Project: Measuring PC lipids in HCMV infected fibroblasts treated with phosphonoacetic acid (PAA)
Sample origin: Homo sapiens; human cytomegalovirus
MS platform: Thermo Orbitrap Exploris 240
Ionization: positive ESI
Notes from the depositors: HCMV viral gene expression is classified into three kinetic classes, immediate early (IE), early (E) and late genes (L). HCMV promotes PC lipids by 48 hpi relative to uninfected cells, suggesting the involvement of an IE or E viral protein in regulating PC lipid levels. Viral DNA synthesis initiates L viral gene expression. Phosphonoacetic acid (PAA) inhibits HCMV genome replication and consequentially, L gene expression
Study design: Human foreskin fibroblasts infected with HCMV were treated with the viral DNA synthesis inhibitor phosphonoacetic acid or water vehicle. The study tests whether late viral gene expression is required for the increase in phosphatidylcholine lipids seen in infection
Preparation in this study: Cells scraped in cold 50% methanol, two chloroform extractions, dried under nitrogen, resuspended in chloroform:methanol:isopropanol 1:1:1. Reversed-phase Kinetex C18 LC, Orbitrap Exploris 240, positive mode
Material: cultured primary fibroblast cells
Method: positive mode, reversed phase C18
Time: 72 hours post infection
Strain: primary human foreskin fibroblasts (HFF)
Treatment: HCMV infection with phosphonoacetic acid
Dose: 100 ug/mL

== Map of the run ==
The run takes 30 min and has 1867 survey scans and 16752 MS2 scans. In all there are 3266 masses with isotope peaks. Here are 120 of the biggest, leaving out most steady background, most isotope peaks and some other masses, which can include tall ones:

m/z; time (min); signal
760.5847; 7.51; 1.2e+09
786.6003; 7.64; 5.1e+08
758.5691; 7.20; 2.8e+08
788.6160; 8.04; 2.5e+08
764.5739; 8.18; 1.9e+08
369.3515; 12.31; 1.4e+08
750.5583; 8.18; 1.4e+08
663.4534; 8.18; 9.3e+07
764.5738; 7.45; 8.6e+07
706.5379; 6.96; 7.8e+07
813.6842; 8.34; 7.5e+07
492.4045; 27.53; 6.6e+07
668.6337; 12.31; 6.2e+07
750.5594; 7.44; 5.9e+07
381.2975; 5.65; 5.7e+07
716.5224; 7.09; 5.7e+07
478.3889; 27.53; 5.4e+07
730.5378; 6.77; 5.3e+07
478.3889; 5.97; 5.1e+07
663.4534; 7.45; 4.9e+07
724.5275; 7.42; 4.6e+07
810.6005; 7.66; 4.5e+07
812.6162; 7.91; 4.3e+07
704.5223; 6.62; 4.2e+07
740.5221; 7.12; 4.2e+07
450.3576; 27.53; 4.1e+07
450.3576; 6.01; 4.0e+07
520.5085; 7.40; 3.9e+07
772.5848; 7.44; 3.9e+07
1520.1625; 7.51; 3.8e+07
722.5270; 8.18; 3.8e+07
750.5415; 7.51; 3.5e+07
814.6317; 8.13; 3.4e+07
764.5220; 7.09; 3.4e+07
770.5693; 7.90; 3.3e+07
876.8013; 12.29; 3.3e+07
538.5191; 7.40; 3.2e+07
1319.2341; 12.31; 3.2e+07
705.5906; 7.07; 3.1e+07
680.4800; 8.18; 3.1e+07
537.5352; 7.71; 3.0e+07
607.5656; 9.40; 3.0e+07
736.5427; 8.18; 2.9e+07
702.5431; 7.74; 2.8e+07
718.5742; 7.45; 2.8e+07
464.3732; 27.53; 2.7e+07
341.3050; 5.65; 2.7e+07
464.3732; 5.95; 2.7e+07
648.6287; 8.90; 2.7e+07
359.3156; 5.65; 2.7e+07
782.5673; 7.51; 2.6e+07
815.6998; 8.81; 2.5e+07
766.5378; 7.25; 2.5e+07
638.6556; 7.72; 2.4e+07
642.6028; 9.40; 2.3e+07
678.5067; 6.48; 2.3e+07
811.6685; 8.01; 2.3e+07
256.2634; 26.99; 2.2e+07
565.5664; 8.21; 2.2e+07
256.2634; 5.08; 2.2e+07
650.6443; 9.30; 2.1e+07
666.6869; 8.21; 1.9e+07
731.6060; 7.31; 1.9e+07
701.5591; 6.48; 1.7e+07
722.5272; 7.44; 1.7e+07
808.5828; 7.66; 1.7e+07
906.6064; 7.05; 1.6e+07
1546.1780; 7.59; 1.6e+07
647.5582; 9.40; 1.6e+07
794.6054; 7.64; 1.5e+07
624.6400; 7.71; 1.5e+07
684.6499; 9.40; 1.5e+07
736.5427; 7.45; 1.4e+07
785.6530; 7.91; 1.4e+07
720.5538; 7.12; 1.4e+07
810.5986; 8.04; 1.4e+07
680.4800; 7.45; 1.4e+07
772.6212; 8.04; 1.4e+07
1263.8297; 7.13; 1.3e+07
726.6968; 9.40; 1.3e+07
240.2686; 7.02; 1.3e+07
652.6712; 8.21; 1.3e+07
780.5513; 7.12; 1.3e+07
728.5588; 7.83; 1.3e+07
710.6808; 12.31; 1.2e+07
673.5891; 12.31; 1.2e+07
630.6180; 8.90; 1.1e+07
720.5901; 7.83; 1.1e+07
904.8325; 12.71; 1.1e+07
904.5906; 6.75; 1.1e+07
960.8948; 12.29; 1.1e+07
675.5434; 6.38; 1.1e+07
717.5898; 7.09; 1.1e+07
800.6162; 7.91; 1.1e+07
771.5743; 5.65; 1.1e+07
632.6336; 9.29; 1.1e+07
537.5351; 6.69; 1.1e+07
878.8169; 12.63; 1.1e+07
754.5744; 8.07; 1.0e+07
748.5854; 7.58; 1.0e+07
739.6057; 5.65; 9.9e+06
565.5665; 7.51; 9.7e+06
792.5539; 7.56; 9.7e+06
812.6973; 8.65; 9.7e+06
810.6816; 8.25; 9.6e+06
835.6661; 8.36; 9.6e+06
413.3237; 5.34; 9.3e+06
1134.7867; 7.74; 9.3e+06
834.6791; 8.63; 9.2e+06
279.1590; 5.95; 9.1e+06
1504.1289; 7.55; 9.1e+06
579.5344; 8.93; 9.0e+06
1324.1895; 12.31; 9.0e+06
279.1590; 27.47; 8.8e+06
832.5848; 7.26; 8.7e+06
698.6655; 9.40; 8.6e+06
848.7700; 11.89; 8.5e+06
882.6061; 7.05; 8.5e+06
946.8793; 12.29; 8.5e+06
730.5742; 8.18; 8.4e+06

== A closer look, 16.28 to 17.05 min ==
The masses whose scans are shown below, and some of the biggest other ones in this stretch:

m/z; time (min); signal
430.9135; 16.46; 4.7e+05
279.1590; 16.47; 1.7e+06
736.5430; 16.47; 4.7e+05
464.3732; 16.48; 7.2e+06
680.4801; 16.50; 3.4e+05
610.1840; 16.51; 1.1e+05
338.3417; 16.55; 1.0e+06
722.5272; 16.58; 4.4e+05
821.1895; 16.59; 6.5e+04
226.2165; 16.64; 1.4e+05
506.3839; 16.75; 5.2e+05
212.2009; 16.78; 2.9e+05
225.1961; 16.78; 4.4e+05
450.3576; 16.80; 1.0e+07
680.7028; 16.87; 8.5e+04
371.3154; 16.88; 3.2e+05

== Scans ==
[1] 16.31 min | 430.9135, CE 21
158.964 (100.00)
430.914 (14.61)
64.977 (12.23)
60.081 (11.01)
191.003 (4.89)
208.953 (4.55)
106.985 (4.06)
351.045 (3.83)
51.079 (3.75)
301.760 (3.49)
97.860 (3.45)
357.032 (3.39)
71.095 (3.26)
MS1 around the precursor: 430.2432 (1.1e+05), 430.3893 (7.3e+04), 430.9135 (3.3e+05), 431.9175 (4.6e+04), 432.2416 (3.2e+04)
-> Likely salt cluster ion. This scan alone may not settle the call.

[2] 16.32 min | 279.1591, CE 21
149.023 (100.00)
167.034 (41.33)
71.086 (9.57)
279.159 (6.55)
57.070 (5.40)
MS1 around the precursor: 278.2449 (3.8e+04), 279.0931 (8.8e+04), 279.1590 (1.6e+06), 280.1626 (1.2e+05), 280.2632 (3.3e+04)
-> Tentatively MEHP, CCCCC(CC)COC(=O)c1ccccc1C(=O)O (C16H22O4, [M+H]+).
Structure candidates for C16H22O4 [M+H]+, most likely first:
- MEHP, CCCCC(CC)COC(=O)c1ccccc1C(=O)O, p=67%
- Octyl hydrogen phthalate, CCCCCCCCOC(=O)c1ccccc1C(=O)O, p=4%
- none of these, p=29%
Fragment ions:
- 279.159 = C16H23O4+ (precursor)
- 167.034 = C8H7O4+
- 149.023 = C8H5O3+
- 71.086 = C5H11+
- 57.070 = C4H9+

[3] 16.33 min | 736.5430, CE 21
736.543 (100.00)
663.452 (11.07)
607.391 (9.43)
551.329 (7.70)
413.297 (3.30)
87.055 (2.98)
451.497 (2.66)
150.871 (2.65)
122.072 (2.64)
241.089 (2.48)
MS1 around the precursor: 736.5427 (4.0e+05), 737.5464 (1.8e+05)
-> Tentative composition C51H71NNaO+. This scan alone may not settle the call.
Fragment ions:
- 736.543 = C51H71NNaO+ (precursor)
- 663.452 = C47H60NaO+ (loss of C4H11N)
- 607.391 = C43H52NaO+
- 551.329 = C39H44NaO+
- 241.089 = C18H11N+•
- 122.072 = C8H10O+•

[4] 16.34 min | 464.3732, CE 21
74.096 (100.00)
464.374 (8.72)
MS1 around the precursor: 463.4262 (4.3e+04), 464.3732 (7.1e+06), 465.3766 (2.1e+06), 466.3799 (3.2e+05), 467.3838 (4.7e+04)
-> Tentative composition C28H50NO4+.
Fragment ions:
- 464.374 = C28H50NO4+ (precursor)
- 74.096 = C4H12N+

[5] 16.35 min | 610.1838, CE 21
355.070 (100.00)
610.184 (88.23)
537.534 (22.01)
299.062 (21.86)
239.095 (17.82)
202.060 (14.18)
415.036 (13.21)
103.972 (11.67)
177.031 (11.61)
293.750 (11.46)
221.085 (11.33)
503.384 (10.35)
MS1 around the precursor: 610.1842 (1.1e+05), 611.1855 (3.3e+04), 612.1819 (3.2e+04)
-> Likely siloxane background ion. This scan alone may not settle the call.

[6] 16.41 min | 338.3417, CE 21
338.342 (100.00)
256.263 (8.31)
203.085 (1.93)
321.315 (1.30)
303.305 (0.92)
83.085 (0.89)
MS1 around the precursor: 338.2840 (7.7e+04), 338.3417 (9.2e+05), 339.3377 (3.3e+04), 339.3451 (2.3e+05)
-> C22H44NO+; most likely C22H43NO as [M+H]+. No structure assigned.
Fragment ions:
- 338.342 = C22H44NO+ (precursor)
- 321.315 = C22H41O+ (loss of NH3)
- 303.305 = C22H39+ (loss of H2O + NH3)
- 256.263 = C16H34NO+ (loss of C6H10)
- 83.085 = C6H11+

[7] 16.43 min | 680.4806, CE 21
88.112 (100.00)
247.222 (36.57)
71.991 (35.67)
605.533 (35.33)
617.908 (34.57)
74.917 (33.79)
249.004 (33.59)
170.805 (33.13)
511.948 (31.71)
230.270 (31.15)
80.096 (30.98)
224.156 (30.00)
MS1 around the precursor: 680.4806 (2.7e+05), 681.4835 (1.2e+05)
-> Composition C42H67NO4P+; not identified further. This ion alone may not settle the call. Some main peaks are unassigned, so the spectrum may be mixed.

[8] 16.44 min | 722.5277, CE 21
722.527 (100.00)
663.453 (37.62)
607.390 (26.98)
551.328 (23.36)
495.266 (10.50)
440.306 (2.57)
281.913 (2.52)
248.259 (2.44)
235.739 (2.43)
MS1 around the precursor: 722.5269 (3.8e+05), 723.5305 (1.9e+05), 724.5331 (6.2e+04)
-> Losses from the precursor: C3H9N to 663.453. Ranked ion formulas (unconfirmed): C45H73NO4P+, score 0.14.

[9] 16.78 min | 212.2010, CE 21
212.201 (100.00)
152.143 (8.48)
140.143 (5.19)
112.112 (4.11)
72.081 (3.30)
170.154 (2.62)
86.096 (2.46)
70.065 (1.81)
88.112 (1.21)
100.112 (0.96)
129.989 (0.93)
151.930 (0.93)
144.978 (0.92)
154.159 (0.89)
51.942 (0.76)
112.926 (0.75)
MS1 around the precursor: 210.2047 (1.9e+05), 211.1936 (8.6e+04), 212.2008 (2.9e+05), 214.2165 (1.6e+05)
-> Composition C13H26NO+; not identified further.
Fragment ions:
- 212.201 = C13H26NO+ (precursor)
- 170.154 = C10H20NO+ (loss of C3H6)
- 154.159 = C10H20N+ (loss of C3H6O)
- 152.143 = C10H18N+ (loss of C3H8O)
- 140.143 = C9H18N+ (loss of C4H8O)
- 112.112 = C7H14N+
- 100.112 = C6H14N+
- 88.112 = C5H14N+
- 86.096 = C5H12N+
- 72.081 = C4H10N+
- 70.065 = C4H8N+

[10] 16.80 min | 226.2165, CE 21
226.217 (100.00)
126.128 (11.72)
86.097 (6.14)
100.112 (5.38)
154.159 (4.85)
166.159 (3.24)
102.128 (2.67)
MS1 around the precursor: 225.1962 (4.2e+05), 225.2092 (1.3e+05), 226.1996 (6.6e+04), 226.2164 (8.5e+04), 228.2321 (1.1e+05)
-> Tentative composition C14H28NO+.
Fragment ions:
- 226.217 = C14H28NO+ (precursor)
- 166.159 = C11H20N+ (loss of C3H8O)
- 154.159 = C10H20N+ (loss of C4H8O)
- 126.128 = C8H16N+
- 102.128 = C6H16N+
- 100.112 = C6H14N+
- 86.097 = C5H12N+

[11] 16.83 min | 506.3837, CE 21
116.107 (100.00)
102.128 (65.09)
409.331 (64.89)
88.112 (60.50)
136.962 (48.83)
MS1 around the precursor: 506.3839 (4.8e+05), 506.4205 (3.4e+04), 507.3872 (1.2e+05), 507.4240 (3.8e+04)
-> Tentative composition C30H52NO5+.
Fragment ions:
- 409.331 = C25H45O4+ (loss of C5H7NO)
- 116.107 = C6H14NO+
- 102.128 = C6H16N+
- 88.112 = C5H14N+

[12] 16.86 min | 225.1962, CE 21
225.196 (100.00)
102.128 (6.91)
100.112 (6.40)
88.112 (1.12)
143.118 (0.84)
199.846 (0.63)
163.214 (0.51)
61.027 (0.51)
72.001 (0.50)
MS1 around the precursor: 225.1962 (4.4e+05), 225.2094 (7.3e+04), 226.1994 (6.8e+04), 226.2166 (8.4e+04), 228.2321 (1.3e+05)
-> Best structure, with high confidence: Dicyclohexylurea, O=C(NC1CCCCC1)NC1CCCCC1 (C13H24N2O, [M+H]+). Likely class: Organic carbonic acids and derivatives.
Structure candidates for C13H24N2O [M+H]+, most likely first:
- Dicyclohexylurea, O=C(NC1CCCCC1)NC1CCCCC1, p=92%
- none of these, p=8%
Fragment ions:
- 225.196 = C13H25N2O+ (precursor)
- 143.118 = C7H15N2O+ from *NC(=O)NC1CCCCC1
- 102.128 = C6H16N+
- 100.112 = C6H14N+ from *NC1CCCCC1
- 88.112 = C5H14N+

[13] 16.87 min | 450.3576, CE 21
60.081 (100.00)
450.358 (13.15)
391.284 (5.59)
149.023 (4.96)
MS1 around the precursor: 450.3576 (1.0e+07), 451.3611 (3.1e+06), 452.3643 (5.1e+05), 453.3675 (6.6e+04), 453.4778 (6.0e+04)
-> Composition C27H48NO4+; not identified further.
Fragment ions:
- 450.358 = C27H48NO4+ (precursor)
- 391.284 = C24H39O4+ (loss of C3H9N)
- 149.023 = C8H5O3+
- 60.081 = C3H10N+

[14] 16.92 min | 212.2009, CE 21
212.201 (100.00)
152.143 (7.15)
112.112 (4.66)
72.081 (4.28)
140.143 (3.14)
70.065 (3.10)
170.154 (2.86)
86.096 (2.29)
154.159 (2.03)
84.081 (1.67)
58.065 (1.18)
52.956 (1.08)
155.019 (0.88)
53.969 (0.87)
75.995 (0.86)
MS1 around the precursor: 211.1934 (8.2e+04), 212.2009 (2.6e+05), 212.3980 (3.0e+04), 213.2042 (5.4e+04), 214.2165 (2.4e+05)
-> Composition C13H26NO+; not identified further.
Fragment ions:
- 212.201 = C13H26NO+ (precursor)
- 170.154 = C10H20NO+ (loss of C3H6)
- 154.159 = C10H20N+ (loss of C3H6O)
- 152.143 = C10H18N+ (loss of C3H8O)
- 140.143 = C9H18N+ (loss of C4H8O)
- 112.112 = C7H14N+
- 86.096 = C5H12N+
- 84.081 = C5H10N+
- 72.081 = C4H10N+
- 70.065 = C4H8N+
- 58.065 = C3H8N+

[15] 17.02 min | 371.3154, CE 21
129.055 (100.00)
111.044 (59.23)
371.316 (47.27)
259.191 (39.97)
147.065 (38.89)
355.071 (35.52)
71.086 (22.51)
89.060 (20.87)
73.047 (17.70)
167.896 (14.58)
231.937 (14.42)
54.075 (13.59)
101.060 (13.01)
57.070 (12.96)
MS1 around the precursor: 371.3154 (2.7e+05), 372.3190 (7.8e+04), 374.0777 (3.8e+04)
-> Level 3: C22H42O4 | [M+H]+ | Di(2-ethylhexyl) adipate or isomer | CCCCC(CC)COC(=O)CCCCC(=O)OCC(CC)CCCC.
Fragment ions:
- 371.316 = C22H43O4+ (precursor)
- 259.191 = C14H27O4+
- 147.065 = C6H11O4+
- 129.055 = C6H9O3+
- 111.044 = C6H7O2+
- 101.060 = C5H9O2+
- 71.086 = C5H11+
- 57.070 = C4H9+

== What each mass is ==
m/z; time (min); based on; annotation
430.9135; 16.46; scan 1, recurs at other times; probably a salt cluster ion (perhaps background, or a peak's tail)
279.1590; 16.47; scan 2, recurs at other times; tentatively MEHP, C16H22O4 [M+H]+, usually a lab contaminant (perhaps background, or a peak's tail)
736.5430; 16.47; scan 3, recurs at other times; tentatively C51H71NNaO+ (perhaps background, or a peak's tail)
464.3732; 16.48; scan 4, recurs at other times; tentatively C28H50NO4+ (perhaps background, or a peak's tail)
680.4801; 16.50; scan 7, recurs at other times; probably C42H67NO4P+ (the spectrum may be mixed) (perhaps background, or a peak's tail)
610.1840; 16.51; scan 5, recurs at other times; probably a siloxane background ion (perhaps background, or a peak's tail)
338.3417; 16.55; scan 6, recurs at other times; probably C22H43NO [M+H]+ (perhaps background, or a peak's tail)
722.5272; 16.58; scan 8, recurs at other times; not assigned (perhaps background, or a peak's tail)
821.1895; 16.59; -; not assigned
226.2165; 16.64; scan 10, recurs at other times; tentatively C14H28NO+ (perhaps background, or a peak's tail)
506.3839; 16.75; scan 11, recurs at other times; tentatively C30H52NO5+ (perhaps background, or a peak's tail)
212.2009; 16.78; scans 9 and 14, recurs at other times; C13H26NO+ (perhaps background, or a peak's tail)
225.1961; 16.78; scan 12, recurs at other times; Dicyclohexylurea, C13H24N2O [M+H]+, usually a lab contaminant (perhaps background, or a peak's tail)
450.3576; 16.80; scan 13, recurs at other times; C27H48NO4+ (perhaps background, or a peak's tail)
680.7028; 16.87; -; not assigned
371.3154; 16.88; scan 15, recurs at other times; tentatively Di(2-ethylhexyl) adipate or an isomer, C22H42O4 [M+H]+, usually a lab contaminant (perhaps background, or a peak's tail)